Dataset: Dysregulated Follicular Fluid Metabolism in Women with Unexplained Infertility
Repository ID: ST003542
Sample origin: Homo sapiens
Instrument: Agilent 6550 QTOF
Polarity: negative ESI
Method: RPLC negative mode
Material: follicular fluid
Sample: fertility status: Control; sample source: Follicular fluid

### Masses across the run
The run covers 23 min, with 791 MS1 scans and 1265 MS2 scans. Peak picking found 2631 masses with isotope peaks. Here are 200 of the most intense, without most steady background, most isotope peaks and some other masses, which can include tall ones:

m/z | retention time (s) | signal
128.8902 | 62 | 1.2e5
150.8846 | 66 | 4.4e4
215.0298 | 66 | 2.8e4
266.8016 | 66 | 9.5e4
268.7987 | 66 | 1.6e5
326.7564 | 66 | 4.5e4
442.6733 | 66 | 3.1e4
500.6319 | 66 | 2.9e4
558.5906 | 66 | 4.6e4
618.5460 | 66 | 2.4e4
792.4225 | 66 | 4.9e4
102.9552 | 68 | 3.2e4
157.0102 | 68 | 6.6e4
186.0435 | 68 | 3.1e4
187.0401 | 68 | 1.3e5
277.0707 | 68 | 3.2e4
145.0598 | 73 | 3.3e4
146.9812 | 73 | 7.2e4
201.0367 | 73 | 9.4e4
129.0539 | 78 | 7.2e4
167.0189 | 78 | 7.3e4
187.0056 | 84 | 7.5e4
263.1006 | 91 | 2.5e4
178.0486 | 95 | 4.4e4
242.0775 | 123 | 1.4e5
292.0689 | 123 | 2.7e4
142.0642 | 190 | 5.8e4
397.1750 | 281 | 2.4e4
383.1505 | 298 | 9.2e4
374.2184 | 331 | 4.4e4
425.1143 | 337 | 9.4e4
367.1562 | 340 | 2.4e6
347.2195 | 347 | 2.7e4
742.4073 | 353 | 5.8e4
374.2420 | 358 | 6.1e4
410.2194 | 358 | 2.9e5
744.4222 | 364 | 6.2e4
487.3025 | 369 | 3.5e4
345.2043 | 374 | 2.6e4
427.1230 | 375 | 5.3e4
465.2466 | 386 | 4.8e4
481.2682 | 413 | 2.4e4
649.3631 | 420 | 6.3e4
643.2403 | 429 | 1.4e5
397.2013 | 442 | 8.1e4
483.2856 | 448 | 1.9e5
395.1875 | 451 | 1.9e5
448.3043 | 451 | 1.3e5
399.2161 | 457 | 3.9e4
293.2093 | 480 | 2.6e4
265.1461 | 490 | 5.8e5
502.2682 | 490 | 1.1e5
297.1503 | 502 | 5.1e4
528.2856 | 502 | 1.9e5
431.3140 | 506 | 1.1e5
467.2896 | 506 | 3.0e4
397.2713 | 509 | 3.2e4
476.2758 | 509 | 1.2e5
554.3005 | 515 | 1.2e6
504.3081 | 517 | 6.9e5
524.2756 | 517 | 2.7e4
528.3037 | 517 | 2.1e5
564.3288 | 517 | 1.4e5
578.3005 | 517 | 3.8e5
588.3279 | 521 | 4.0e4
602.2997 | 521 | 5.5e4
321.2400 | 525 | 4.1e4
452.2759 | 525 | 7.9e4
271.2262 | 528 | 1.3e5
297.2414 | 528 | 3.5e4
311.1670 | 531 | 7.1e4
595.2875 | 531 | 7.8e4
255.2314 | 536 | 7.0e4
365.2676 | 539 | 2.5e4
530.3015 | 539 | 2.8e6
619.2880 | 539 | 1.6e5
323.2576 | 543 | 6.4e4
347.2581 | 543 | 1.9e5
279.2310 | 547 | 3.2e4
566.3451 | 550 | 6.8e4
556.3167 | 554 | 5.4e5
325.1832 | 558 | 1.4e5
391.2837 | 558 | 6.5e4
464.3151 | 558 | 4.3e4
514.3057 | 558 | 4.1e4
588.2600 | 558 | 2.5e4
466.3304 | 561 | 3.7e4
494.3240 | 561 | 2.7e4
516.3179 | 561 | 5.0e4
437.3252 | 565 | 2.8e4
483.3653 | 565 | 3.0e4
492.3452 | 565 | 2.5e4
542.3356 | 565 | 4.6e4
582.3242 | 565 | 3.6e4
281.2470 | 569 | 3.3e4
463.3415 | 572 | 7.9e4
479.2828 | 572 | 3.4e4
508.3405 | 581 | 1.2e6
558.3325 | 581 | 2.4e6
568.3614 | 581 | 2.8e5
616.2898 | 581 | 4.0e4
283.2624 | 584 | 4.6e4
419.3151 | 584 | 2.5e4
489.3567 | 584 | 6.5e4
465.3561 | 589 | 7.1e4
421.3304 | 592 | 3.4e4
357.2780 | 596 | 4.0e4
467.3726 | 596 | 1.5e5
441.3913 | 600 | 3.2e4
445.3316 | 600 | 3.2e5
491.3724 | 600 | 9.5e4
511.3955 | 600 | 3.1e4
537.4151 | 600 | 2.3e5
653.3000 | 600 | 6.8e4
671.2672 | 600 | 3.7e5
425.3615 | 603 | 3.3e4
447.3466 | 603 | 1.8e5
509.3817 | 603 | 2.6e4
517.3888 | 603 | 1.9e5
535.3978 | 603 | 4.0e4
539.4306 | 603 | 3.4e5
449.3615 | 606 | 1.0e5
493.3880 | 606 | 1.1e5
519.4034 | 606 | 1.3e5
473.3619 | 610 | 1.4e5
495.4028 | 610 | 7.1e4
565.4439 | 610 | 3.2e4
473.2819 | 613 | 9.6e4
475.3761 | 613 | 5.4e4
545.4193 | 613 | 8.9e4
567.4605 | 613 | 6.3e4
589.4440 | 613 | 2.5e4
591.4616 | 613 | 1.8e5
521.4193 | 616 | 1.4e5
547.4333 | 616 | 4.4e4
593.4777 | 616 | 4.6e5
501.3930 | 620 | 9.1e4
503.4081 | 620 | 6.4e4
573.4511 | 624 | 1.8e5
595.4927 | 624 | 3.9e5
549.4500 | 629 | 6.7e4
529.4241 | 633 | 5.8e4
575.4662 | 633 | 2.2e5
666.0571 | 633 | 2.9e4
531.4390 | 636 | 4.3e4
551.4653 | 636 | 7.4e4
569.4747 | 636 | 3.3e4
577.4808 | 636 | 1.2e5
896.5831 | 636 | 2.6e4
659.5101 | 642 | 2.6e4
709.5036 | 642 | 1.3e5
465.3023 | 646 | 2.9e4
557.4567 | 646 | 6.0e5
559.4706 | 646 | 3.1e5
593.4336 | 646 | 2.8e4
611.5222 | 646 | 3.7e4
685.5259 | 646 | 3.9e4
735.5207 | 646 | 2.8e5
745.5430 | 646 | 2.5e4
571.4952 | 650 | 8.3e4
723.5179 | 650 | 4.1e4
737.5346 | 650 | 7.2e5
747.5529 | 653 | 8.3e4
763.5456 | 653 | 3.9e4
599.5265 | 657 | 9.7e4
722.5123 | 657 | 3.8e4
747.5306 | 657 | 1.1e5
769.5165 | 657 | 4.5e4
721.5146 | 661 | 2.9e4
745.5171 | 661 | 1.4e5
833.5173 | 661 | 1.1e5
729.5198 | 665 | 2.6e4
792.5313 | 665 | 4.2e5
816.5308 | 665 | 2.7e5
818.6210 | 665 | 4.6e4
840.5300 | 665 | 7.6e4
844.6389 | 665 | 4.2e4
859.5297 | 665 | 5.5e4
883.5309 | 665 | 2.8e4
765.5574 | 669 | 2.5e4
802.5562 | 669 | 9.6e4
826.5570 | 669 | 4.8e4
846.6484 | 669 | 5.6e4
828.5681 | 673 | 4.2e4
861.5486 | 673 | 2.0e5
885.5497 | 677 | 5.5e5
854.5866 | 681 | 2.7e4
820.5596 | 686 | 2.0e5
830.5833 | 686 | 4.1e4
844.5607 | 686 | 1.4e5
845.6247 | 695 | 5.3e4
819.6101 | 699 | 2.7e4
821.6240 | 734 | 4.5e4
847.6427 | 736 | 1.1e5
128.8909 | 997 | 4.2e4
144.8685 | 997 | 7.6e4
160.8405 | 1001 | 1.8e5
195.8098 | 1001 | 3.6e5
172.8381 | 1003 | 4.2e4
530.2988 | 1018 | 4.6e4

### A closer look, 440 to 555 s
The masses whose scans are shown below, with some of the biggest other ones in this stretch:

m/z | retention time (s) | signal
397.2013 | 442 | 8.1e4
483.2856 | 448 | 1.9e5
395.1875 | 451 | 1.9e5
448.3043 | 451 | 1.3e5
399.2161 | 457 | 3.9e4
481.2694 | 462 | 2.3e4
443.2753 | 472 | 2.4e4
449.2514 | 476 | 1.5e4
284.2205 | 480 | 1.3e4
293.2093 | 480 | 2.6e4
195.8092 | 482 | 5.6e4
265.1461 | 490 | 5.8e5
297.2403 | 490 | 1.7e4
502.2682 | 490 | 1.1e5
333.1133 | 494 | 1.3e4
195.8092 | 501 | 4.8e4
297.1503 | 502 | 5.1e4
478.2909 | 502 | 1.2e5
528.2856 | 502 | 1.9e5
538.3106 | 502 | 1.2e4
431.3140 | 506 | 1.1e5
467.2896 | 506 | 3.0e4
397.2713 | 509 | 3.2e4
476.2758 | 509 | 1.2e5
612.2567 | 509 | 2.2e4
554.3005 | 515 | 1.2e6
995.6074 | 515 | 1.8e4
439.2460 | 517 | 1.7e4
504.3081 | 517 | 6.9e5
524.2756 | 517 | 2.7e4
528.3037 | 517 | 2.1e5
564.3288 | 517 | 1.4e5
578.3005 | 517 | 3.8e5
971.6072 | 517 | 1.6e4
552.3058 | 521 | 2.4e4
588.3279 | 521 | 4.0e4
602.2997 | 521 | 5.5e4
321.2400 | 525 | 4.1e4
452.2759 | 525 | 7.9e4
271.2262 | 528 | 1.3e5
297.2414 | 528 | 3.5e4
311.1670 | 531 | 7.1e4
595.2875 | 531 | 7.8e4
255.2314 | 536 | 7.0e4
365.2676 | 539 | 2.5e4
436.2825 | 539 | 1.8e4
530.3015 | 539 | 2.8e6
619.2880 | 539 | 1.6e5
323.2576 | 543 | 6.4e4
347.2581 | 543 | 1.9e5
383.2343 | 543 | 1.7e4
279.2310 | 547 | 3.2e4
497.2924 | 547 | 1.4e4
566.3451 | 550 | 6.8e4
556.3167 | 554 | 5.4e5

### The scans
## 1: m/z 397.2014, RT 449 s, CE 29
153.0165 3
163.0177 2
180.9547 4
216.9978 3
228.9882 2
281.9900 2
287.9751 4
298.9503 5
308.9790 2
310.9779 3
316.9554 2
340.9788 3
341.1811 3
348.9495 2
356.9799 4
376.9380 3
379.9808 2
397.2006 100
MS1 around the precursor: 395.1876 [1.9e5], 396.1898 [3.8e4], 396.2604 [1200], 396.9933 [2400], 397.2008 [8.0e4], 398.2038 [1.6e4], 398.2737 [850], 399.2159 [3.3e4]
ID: Tentative composition C22H26FN4O2-.

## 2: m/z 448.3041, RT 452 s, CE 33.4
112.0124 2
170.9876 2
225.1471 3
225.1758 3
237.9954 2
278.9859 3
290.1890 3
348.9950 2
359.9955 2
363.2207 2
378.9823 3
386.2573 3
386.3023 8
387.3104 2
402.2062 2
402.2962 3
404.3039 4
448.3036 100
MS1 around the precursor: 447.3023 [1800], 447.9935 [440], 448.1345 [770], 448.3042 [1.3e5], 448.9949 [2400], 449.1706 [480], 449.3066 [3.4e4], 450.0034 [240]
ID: Tentative composition C26H42NO5-.

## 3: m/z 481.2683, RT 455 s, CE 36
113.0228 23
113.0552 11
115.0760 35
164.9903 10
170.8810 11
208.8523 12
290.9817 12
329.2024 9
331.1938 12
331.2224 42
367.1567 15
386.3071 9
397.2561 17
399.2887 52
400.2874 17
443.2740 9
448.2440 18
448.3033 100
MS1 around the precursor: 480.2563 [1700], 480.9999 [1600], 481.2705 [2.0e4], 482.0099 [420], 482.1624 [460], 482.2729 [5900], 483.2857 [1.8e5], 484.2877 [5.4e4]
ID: By mass alone: 115.0760 C6H11O2-, 113.0228 C5H5O3-. Possible markers: 113.0228 (hexuronic acid or hexose fragment). No formula scored well. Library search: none.

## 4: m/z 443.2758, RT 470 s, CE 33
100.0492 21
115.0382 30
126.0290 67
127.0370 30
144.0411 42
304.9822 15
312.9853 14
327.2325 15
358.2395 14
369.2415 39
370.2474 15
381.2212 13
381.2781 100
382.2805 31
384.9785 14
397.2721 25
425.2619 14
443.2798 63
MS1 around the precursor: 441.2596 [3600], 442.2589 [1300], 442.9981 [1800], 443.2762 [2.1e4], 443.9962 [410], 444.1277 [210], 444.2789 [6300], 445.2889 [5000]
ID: Precursor loses CH2O2 to 397.2721. By mass alone: 115.0382 C5H7O3-. No formula scored well. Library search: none.

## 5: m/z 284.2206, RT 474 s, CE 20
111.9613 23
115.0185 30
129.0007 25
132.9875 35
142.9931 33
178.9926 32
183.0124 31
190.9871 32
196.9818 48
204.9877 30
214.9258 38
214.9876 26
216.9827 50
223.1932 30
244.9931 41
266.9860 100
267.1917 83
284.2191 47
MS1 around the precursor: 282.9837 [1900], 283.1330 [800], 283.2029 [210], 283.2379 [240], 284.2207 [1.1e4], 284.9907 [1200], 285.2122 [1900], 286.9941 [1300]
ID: No formula scored well. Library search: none.

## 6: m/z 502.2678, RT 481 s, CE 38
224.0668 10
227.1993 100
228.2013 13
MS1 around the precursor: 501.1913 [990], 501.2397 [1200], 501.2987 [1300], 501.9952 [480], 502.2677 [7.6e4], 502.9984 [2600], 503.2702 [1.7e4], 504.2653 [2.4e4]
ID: Probably LPC 14:0, C22H46NO7P, as [M+Cl]-. Estimated probability 0.80.
Peaks:
  227.1993 C14H27O2-

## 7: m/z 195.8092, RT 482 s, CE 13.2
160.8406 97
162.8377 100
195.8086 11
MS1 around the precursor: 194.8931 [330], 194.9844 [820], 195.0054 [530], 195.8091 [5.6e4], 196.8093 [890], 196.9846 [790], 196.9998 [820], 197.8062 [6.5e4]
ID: Reads as inorganic or metal-containing ion. Estimated probability 0.80.

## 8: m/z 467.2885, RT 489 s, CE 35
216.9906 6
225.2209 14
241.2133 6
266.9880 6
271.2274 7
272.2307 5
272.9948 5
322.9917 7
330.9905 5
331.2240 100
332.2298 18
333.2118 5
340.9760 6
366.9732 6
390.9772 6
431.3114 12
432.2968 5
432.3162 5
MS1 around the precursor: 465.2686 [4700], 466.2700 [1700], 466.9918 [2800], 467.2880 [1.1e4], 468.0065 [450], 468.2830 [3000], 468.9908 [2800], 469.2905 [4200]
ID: Tentative composition C27H44ClO4-. This ion alone may not settle the call. Estimated probability 0.58.
Peaks:
  225.2209 C15H29O-
  331.2240 C21H31O3-
  431.3114 C27H43O4- loss of HCl

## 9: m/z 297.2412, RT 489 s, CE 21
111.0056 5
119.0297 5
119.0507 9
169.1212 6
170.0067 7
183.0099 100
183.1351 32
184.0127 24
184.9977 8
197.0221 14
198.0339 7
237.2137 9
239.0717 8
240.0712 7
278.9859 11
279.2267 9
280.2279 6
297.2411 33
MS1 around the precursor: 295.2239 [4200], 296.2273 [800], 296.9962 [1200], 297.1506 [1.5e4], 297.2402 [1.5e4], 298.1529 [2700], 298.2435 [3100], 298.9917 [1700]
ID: The ion is C18H33O3-. The spectrum may be mixed.

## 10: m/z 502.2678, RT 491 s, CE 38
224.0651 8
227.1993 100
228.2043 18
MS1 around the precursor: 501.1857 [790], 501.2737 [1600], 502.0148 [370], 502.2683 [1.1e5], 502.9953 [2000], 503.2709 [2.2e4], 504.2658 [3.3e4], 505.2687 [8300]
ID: Probably LPC 14:0, C22H46NO7P, as [M+Cl]-. Estimated probability 0.79.
Peaks:
  227.1993 C14H27O2-

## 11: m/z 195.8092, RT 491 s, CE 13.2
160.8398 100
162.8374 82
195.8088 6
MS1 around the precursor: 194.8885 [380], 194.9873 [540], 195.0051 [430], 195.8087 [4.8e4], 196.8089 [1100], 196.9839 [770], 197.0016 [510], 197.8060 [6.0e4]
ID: Reads as inorganic or metal-containing ion. Estimated probability 0.80.

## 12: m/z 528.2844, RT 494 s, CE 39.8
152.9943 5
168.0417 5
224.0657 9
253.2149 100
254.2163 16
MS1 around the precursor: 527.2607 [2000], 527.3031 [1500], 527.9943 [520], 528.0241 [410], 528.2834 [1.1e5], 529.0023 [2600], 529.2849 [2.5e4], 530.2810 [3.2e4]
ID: A weak lead: LPC 16:1, C24H48NO7P, [M+Cl]-. Estimated probability 0.64.
Peaks:
  253.2149 C16H29O2-

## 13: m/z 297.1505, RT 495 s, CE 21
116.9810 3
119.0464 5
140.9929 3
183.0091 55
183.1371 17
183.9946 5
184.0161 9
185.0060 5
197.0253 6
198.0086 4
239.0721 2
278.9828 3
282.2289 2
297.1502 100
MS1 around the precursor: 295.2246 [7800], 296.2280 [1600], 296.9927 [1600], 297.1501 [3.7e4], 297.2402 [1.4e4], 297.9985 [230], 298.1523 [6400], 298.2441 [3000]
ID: Ion C16H25O3S-, likely [M-H]- of C16H26O3S; structure open.

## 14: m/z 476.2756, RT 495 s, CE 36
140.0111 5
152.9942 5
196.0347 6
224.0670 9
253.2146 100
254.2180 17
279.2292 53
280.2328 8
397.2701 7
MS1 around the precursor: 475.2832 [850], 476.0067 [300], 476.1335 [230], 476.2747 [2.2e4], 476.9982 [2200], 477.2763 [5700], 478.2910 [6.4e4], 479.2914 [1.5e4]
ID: LPE 18:2, C23H44NO7P, [M-H]-; lysophosphatidylethanolamine by its class-specific fragments.
Peaks:
  140.0111 C2H7NO4P-
  152.9942 C3H6O5P-
  224.0670 C7H15NO5P-
  253.2146 C16H29O2-
  279.2292 C18H31O2-

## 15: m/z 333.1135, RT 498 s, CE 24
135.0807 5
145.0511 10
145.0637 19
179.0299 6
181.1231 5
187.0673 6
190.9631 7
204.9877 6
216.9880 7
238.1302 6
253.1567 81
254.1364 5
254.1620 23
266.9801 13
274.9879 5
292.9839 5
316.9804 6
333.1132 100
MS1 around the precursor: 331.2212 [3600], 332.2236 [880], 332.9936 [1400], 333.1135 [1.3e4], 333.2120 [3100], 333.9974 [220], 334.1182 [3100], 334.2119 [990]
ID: Tentative composition C18H21O4S-. Estimated probability 0.81.
Peaks:
  135.0807 C9H11O-
  253.1567 C18H21O- loss of SO3
  333.1132 precursor

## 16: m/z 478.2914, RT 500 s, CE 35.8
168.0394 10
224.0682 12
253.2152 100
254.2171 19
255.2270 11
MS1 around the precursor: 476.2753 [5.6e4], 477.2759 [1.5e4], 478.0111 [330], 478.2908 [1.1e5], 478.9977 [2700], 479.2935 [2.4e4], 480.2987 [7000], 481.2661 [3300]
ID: Ion C23H45NO7P-, likely [M-H]- of C23H46NO7P; structure open. Estimated probability 0.79. Class: Glycerophospholipids.
Peaks:
  224.0682 C7H15NO5P-
  253.2152 C16H29O2-
Ranked candidates for C23H46NO7P [M-H]-:
  CCCCCCC=CCCCCCCCC(=O)OCC(O)COP(=O)(O)OCCN(C)C (in silico) 0.13
  other 0.87

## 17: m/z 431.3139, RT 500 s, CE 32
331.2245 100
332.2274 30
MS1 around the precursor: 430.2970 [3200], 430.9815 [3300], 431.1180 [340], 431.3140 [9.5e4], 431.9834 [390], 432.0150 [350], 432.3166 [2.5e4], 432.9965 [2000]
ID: Tentative composition C27H43O4-. Estimated probability 0.72. Class: Steroids and steroid derivatives.
Peaks:
  331.2245 C21H31O3-
Ranked candidates for C27H44O4 [M-H]-:
  CC(C)CCC(O)C(C(=O)O)C1CCC2C3CC=C4CC(O)CCC4(C)C3CCC21C (in silico) 0.16
  Thornasterol A, CC(C)CC(=O)CC(C)(O)C1CCC2C3CC(O)C4CC(O)CCC4(C)C3=CCC21C 0.04
  other 0.80

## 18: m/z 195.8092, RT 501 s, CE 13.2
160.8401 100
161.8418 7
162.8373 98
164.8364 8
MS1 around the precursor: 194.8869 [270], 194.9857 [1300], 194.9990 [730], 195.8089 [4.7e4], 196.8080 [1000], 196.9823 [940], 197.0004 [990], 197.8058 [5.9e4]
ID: Reads as inorganic or metal-containing ion. Estimated probability 0.80.

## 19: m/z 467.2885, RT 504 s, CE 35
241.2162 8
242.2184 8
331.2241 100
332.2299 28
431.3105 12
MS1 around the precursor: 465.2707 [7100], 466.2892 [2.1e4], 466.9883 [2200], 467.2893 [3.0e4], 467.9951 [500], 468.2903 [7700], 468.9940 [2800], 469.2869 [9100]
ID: Tentative composition C27H44ClO4-. This ion alone may not settle the call. Estimated probability 0.75.
Peaks:
  241.2162 C15H29O2-
  331.2241 C21H31O3-

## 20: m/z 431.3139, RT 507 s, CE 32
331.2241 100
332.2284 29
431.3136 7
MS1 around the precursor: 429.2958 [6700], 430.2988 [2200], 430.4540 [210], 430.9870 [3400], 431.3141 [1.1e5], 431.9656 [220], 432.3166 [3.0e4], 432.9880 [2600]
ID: Tentative composition C27H43O4-. A better scan would help confirm this. Estimated probability 0.81.
Peaks:
  331.2241 C21H31O3-
  431.3136 precursor

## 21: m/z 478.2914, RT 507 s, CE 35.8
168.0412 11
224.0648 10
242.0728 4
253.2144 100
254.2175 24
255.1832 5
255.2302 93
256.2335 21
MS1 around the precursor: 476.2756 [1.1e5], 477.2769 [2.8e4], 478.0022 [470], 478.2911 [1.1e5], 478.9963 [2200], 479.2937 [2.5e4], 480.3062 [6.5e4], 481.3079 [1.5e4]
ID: Ion C23H45NO7P-, likely [M-H]- of C23H46NO7P; structure open. Estimated probability 0.78. Class: Glycerophospholipids.
Peaks:
  168.0412 C4H11NO4P-
  253.2144 C16H29O2-
  255.2302 C16H31O2-
Ranked candidates for C23H46NO7P [M-H]-:
  CCCCCCC=CCCCCCCCC(=O)OCC(O)COP(=O)(O)OCCN(C)C (in silico) 0.10
  other 0.90

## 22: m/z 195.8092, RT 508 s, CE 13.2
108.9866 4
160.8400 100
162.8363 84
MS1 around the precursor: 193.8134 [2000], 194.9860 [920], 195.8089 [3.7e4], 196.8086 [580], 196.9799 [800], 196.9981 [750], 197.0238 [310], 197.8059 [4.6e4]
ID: Reads as inorganic or metal-containing ion. Estimated probability 0.80.

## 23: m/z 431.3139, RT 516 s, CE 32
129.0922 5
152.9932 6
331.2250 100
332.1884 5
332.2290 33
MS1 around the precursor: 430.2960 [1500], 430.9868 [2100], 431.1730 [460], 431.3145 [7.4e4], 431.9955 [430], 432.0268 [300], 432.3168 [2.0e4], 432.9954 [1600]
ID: Tentative composition C27H43O4-. Estimated probability 0.83.
Peaks:
  331.2250 C21H31O3-

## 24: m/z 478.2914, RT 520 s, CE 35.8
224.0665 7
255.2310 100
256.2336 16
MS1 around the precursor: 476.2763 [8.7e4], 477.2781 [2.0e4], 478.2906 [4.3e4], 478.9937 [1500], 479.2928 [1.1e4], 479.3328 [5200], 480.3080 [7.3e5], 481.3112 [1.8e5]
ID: A weak lead: LPE 18:1, C23H46NO7P, [M-H]-. Estimated probability 0.50.
Peaks:
  224.0665 C7H15NO5P-
  255.2310 C16H31O2-

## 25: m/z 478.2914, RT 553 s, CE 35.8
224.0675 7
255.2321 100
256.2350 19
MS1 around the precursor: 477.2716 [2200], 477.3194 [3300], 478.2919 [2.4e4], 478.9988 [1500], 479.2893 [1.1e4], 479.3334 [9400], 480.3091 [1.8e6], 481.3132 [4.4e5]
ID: A weak lead: LPE 18:1, C23H46NO7P, [M-H]-. Estimated probability 0.50.
Peaks:
  224.0675 C7H15NO5P-
  255.2321 C16H31O2-

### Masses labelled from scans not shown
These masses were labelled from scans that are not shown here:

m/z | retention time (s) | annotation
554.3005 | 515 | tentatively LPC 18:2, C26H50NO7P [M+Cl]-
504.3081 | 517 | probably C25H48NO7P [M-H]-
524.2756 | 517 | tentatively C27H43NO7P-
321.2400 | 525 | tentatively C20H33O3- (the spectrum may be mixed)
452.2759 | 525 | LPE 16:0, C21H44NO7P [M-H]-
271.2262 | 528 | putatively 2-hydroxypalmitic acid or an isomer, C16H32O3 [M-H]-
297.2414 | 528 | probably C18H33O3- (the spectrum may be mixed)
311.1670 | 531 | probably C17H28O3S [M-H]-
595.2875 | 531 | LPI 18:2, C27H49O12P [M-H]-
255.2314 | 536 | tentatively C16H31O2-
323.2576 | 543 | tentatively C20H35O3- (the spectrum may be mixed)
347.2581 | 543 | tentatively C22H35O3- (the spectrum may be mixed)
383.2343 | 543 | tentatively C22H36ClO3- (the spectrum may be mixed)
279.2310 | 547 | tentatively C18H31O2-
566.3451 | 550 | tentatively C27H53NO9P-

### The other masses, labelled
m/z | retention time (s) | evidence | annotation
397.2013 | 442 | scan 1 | tentatively C22H26FN4O2-
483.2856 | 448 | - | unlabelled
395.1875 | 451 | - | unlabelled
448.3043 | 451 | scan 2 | tentatively C26H42NO5-
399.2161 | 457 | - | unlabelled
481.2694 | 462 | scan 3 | unlabelled
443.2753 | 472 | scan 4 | unlabelled
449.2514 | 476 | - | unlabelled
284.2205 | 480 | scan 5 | unlabelled
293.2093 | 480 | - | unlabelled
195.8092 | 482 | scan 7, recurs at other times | probably an inorganic or metal-containing ion (perhaps background, or a peak's tail)
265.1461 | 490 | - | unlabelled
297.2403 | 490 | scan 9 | probably C18H33O3- (the spectrum may be mixed)
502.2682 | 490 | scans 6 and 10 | likely LPC 14:0, C22H46NO7P [M+Cl]-
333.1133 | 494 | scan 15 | tentatively C18H21O4S-
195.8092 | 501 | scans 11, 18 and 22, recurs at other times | probably an inorganic or metal-containing ion (perhaps background, or a peak's tail)
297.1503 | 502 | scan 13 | probably C16H26O3S [M-H]-
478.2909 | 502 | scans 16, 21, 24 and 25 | tentatively LPE 18:1, C23H46NO7P [M-H]-
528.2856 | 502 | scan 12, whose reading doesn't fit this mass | unlabelled
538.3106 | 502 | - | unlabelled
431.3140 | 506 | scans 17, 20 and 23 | tentatively C27H43O4-
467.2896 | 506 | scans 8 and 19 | tentatively C27H44ClO4-
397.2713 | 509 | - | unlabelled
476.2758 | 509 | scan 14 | LPE 18:2, C23H44NO7P [M-H]-
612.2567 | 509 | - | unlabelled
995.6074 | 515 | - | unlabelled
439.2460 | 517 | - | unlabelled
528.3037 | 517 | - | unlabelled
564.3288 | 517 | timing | probably [M+HCOO]- of the molecule that gives 554.3005 (tentatively LPC 18:2)
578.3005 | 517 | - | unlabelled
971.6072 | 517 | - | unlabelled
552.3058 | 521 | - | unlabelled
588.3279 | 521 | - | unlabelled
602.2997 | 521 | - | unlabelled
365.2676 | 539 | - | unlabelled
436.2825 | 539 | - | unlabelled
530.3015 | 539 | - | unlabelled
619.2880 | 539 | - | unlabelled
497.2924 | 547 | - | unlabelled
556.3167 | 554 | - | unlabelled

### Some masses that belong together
- At 515 s, 2 masses probably come from one molecule, tentatively LPC 18:2 (C26H50NO7P): 554.3005 [M+Cl]- and 564.3288 [M+HCOO]-.